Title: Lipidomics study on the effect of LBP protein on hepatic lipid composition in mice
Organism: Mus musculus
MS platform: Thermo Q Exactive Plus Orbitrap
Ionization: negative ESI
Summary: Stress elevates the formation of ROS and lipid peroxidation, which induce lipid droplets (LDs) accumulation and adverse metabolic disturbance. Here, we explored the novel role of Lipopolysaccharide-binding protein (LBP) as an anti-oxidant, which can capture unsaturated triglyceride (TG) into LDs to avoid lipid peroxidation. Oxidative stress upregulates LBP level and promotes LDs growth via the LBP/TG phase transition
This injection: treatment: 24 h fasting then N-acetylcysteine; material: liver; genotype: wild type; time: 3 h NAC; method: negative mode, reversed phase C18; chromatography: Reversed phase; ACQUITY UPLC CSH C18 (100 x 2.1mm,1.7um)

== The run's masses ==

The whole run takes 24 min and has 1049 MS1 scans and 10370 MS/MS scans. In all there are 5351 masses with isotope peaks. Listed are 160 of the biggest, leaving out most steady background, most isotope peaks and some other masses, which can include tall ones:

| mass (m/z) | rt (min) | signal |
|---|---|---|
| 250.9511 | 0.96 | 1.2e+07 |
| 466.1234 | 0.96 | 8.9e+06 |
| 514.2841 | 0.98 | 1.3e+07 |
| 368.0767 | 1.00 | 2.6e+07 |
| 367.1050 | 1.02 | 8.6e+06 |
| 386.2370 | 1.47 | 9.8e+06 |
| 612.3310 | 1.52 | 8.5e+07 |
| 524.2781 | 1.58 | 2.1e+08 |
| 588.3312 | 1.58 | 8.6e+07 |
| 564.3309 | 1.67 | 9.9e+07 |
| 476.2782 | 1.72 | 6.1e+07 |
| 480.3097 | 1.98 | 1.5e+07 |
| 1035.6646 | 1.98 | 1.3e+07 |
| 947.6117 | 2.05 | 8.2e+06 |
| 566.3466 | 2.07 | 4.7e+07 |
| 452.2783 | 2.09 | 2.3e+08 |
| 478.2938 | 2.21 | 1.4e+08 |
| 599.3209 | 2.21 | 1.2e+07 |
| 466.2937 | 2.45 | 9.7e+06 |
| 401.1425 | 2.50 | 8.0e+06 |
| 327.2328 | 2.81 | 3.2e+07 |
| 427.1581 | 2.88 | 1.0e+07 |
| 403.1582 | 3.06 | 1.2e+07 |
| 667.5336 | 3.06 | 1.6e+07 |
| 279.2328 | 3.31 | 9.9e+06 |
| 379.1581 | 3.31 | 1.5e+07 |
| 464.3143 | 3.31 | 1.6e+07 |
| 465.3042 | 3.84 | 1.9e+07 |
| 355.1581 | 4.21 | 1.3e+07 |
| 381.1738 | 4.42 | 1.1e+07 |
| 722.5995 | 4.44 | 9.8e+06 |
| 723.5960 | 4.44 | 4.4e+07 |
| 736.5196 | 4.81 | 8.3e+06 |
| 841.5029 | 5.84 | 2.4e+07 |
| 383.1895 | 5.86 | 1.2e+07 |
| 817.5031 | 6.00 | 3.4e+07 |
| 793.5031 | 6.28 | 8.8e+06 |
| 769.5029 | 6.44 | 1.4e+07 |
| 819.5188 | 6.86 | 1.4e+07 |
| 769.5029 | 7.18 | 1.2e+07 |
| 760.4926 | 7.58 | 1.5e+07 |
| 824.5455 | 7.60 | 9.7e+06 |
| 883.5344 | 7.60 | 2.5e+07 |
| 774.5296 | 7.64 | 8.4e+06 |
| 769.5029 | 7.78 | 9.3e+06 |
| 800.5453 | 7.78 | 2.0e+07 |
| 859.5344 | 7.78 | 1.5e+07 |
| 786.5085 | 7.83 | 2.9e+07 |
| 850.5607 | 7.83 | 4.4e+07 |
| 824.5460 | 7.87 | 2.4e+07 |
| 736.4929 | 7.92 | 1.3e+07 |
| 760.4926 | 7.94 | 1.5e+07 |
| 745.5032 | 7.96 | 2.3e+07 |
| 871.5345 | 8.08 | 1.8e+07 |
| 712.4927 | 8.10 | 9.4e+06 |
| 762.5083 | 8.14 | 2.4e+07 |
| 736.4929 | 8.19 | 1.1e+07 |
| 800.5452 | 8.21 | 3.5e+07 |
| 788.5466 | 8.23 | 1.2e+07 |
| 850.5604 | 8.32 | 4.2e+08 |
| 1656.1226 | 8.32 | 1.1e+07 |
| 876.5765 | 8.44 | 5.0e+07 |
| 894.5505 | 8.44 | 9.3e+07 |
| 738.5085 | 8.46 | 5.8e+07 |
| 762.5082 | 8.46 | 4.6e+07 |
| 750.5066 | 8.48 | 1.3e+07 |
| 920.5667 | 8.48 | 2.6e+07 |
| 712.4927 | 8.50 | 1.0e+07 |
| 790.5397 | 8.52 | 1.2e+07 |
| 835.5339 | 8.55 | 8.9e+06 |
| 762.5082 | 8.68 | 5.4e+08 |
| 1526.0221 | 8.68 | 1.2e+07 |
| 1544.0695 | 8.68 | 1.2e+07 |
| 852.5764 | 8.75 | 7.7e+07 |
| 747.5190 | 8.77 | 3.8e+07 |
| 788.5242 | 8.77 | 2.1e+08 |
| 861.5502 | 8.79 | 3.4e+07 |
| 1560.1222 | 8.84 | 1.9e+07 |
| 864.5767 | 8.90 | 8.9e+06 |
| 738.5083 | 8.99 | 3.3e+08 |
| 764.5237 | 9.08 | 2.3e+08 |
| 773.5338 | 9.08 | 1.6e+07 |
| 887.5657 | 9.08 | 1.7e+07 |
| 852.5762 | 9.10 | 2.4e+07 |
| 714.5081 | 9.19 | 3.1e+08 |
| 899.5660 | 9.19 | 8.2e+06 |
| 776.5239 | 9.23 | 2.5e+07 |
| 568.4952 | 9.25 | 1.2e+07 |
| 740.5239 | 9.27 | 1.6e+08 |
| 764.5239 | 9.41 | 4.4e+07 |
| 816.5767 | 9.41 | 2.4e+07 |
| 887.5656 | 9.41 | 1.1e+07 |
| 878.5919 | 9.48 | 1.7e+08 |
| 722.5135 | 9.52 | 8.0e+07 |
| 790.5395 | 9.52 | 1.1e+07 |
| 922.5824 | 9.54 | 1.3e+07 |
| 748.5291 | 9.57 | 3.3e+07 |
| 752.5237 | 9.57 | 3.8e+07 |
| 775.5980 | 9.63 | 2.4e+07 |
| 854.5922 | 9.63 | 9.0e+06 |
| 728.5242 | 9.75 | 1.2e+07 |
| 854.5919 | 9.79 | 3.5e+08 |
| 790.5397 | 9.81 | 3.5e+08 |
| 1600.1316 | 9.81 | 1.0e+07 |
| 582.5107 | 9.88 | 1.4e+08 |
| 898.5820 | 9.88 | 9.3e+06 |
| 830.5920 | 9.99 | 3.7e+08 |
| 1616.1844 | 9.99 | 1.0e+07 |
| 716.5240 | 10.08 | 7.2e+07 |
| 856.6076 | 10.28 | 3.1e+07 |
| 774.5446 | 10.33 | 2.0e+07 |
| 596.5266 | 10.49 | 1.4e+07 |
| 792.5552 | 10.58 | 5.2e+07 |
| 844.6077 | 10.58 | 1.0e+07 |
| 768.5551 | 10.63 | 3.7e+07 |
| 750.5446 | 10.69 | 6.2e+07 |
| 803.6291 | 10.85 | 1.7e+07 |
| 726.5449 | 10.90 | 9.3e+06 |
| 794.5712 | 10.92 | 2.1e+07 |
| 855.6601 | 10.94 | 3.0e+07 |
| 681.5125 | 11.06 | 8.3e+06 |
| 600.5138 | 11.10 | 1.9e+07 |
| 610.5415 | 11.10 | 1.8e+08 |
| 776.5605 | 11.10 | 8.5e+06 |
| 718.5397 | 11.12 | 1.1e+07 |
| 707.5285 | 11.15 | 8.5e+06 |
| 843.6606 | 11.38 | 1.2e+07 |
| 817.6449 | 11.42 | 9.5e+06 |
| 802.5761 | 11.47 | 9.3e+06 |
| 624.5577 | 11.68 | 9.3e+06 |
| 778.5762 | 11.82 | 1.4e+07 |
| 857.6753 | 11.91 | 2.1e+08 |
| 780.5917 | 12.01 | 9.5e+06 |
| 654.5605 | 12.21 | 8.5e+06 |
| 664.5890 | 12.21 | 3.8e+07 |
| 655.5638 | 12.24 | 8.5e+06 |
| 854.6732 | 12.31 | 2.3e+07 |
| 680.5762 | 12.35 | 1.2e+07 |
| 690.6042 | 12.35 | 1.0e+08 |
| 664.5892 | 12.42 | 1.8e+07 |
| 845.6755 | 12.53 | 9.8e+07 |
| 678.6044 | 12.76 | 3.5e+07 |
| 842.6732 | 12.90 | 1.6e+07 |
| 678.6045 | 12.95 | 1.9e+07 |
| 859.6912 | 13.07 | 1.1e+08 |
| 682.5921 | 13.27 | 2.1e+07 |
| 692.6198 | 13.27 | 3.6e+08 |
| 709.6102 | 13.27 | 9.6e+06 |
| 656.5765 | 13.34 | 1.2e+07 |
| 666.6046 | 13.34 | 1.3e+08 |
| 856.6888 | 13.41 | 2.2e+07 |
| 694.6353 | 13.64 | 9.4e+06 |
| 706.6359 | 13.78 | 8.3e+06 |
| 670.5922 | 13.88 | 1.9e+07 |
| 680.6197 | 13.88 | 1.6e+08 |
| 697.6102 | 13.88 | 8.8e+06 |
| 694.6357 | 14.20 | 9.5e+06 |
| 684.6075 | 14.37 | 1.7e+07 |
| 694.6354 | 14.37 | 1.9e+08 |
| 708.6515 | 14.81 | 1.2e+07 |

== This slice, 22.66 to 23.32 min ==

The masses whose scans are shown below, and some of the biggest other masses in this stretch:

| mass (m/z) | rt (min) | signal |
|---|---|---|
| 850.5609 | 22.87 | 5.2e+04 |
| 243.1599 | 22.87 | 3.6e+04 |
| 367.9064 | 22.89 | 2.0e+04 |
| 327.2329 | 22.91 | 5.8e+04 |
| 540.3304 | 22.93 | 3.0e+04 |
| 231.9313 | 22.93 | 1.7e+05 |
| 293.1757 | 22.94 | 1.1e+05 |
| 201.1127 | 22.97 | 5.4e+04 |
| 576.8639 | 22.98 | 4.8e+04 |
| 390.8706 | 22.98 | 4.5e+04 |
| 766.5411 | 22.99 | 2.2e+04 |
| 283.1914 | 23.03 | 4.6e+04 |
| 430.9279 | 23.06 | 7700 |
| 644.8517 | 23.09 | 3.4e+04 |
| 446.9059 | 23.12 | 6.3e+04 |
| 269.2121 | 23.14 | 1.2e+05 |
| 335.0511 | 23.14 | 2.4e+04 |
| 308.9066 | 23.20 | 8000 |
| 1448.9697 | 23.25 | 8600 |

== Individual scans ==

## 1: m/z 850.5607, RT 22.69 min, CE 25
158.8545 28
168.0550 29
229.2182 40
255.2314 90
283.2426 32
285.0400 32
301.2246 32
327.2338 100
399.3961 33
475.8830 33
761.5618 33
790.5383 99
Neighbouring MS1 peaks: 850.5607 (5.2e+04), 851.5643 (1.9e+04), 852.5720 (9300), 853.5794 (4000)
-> [M+HCOO]- of PC 16:0_22:6, C46H80NO8P (rule-based lipid annotation). Double-bond positions are not determined.
Peak assignments:
  790.5383 C45H77NO8P- loss of C2H4O2
  285.0400 C15H9O6-
  283.2426 C21H31-

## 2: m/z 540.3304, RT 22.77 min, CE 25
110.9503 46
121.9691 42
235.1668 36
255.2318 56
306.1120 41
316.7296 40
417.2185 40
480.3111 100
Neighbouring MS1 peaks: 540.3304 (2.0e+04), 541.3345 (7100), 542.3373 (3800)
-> Level 3: LPC 16:0 | C24H50NO7P | [M+HCOO]-.
Peak assignments:
  255.2318 C16H31O2-

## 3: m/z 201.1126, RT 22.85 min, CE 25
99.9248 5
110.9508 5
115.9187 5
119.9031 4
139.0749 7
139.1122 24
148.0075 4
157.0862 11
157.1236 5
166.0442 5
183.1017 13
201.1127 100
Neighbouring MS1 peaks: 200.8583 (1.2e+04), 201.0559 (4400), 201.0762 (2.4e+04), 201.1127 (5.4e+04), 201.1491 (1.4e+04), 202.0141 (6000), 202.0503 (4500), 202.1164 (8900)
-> Ion formula C10H17O4-; adduct and structure open. Likely class: Fatty Acyls.
Peak assignments:
  201.1127 C10H17O4- precursor
  183.1017 C10H15O3- loss of H2O
  157.1236 C9H17O2- loss of CO2
  157.0862 C8H13O3- loss of C2H4O
  139.1122 C9H15O- loss of CH2O3

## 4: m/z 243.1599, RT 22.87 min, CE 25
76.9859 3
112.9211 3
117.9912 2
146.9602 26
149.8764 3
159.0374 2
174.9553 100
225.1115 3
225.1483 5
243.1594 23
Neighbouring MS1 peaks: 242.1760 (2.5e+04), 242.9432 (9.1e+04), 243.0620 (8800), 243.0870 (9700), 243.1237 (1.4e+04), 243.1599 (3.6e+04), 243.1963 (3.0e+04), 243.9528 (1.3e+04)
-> Ion formula probably C13H23O4-. Some main peaks are unassigned, so the spectrum may be mixed. The spectrum may be mixed.

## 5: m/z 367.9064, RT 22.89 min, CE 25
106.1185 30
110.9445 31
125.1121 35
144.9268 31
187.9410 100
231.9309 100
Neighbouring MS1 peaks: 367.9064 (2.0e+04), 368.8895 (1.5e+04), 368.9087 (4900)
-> Likely inorganic or metal-containing ion.

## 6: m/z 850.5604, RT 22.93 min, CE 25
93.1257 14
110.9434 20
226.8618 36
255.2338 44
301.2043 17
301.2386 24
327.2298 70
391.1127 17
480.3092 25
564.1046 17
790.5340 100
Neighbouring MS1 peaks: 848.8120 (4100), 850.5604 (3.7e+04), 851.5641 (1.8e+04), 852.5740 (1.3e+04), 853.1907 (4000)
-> Ion formula C47H81NO10P-; adduct and structure open.

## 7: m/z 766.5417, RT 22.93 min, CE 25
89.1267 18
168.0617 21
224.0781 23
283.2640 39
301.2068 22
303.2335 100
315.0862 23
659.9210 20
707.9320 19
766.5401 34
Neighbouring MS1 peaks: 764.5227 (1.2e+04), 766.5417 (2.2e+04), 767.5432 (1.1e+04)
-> Ion formula C43H77NO8P-; adduct and structure open. This scan alone may not settle the call.

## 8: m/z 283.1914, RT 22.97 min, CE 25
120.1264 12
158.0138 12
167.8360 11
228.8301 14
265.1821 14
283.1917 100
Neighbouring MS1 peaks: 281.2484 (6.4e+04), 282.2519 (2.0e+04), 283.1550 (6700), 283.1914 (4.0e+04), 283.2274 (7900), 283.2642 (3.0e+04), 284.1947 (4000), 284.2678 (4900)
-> Ion formula probably C16H27O4-. The spectrum may be mixed.

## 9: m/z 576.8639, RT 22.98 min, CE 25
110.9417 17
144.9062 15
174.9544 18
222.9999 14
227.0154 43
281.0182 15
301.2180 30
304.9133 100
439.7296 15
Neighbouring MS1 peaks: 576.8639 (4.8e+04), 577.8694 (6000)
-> Likely inorganic or metal-containing ion.

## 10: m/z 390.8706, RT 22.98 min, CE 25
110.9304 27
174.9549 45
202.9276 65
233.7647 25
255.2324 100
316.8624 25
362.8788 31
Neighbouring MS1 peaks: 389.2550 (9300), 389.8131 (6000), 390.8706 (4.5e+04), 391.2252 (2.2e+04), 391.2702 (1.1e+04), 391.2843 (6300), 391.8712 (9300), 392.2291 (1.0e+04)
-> Likely inorganic or metal-containing ion.

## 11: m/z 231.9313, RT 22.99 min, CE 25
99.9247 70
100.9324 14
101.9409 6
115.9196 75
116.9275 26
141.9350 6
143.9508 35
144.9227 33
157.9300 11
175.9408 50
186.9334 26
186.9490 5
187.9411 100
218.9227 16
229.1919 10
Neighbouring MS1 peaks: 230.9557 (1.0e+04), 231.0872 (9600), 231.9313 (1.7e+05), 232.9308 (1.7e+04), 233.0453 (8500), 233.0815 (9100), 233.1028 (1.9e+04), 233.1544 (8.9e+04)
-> Likely inorganic or metal-containing ion.

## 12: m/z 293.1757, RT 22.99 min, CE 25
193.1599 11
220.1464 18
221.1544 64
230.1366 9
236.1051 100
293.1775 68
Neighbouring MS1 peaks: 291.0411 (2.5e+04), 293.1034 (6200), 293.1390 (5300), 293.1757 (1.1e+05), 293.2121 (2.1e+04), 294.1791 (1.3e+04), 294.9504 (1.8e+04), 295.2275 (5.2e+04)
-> Formula candidates: C17H25O4- 0.90. If C17H25O4-: assigned ions: 221.1544 C14H21O2-, 193.1599 C13H21O-.

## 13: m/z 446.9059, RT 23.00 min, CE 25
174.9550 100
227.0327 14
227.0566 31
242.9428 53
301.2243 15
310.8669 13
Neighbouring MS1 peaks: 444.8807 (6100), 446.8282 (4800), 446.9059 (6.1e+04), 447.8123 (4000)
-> Likely inorganic or metal-containing ion.

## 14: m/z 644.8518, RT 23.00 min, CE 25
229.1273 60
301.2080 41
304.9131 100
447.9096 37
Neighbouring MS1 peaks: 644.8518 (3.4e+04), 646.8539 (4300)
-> Likely inorganic or metal-containing ion. This scan alone may not settle the call.

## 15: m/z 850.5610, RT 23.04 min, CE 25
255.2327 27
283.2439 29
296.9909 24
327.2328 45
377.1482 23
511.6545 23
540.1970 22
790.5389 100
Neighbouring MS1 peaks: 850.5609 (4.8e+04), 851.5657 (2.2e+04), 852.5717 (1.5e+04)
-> Lipid: PC 16:0_22:6 (C46H80NO8P, [M+HCOO]-). Double-bond positions are not determined.
Peak assignments:
  790.5389 C45H77NO8P- loss of C2H4O2
  377.1482 C19H23NO7-•
  327.2328 C22H31O2-
  255.2327 C16H31O2-

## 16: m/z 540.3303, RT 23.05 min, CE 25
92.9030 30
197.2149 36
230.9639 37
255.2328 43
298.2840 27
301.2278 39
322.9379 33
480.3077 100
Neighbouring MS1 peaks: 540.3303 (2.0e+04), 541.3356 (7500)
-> lysophosphatidylcholine; LPC 16:0; C24H50NO7P; [M+HCOO]-. Branching and the place of the chain on the backbone are not determined.
Peak assignments:
  480.3077 C23H47NO7P- loss of C2H4O2
  255.2328 C16H31O2-

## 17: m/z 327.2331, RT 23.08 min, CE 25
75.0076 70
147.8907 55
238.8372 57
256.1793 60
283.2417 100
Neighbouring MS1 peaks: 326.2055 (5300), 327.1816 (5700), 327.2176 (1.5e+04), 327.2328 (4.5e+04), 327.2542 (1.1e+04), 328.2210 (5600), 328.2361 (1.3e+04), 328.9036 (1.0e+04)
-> Ion formula probably C22H31O2-. Possibly formed in the source. Some main peaks are unassigned, so the spectrum may be mixed.

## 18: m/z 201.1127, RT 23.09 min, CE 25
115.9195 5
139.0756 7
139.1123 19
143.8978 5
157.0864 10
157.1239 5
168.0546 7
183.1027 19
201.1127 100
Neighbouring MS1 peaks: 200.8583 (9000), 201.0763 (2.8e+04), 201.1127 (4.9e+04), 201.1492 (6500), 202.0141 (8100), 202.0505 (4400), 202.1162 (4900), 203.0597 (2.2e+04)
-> Ion formula C10H17O4-; adduct and structure open. Likely class: Fatty Acyls.
Peak assignments:
  201.1127 C10H17O4- precursor
  183.1027 C10H15O3- loss of H2O
  157.1239 C9H17O2- loss of CO2
  157.0864 C8H13O3- loss of C2H4O
  139.1123 C9H15O- loss of CH2O3
  139.0756 C8H11O2- loss of C2H6O2

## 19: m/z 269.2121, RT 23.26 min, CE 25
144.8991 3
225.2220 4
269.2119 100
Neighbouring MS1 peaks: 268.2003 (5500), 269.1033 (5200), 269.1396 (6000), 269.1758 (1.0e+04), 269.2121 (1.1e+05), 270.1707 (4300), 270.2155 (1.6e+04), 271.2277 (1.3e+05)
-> Ion formula C16H29O3-; adduct and structure open.
Peak assignments:
  269.2119 C16H29O3- precursor
  225.2220 C15H29O- loss of CO2

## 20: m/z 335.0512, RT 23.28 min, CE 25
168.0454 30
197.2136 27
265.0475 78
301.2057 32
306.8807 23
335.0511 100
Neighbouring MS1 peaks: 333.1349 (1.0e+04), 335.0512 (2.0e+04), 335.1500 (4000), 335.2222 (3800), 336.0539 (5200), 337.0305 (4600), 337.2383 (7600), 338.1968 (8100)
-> Tentatively Bisphenol AF, Oc1ccc(C(c2ccc(O)cc2)(C(F)(F)F)C(F)(F)F)cc1 or a related isomer (C15H10F6O2, [M-H]-).

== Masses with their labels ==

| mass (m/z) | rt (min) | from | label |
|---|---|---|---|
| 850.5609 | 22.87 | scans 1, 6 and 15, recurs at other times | PC 16:0_22:6, C46H80NO8P [M+HCOO]- (perhaps background, or a peak's tail) |
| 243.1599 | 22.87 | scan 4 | tentatively C13H23O4- (the spectrum may be mixed) |
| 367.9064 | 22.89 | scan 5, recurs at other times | probably an inorganic or metal-containing ion (perhaps background, or a peak's tail) |
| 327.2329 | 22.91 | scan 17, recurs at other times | tentatively C22H31O2- (the spectrum may be mixed) (perhaps background, or a peak's tail) |
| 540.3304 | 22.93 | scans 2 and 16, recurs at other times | LPC 16:0, C24H50NO7P [M+HCOO]- (perhaps background, or a peak's tail) |
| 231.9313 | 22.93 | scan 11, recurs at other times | probably an inorganic or metal-containing ion (perhaps background, or a peak's tail) |
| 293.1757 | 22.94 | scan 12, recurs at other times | unknown (perhaps background, or a peak's tail) |
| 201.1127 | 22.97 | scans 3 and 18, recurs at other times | C10H17O4- (perhaps background, or a peak's tail) |
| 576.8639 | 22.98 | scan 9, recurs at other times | probably an inorganic or metal-containing ion (perhaps background, or a peak's tail) |
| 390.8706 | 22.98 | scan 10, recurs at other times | probably an inorganic or metal-containing ion (perhaps background, or a peak's tail) |
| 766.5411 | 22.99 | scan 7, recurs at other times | probably C43H77NO8P- (perhaps background, or a peak's tail) |
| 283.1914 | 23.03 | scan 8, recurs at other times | tentatively C16H27O4- (the spectrum may be mixed) (perhaps background, or a peak's tail) |
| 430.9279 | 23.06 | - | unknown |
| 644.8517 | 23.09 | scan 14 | probably an inorganic or metal-containing ion |
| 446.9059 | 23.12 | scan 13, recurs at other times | probably an inorganic or metal-containing ion (perhaps background, or a peak's tail) |
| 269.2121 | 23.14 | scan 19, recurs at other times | C16H29O3- (perhaps background, or a peak's tail) |
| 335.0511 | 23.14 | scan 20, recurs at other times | tentatively Bisphenol AF or an isomer, C15H10F6O2 [M-H]-, usually a lab contaminant (perhaps background, or a peak's tail) |
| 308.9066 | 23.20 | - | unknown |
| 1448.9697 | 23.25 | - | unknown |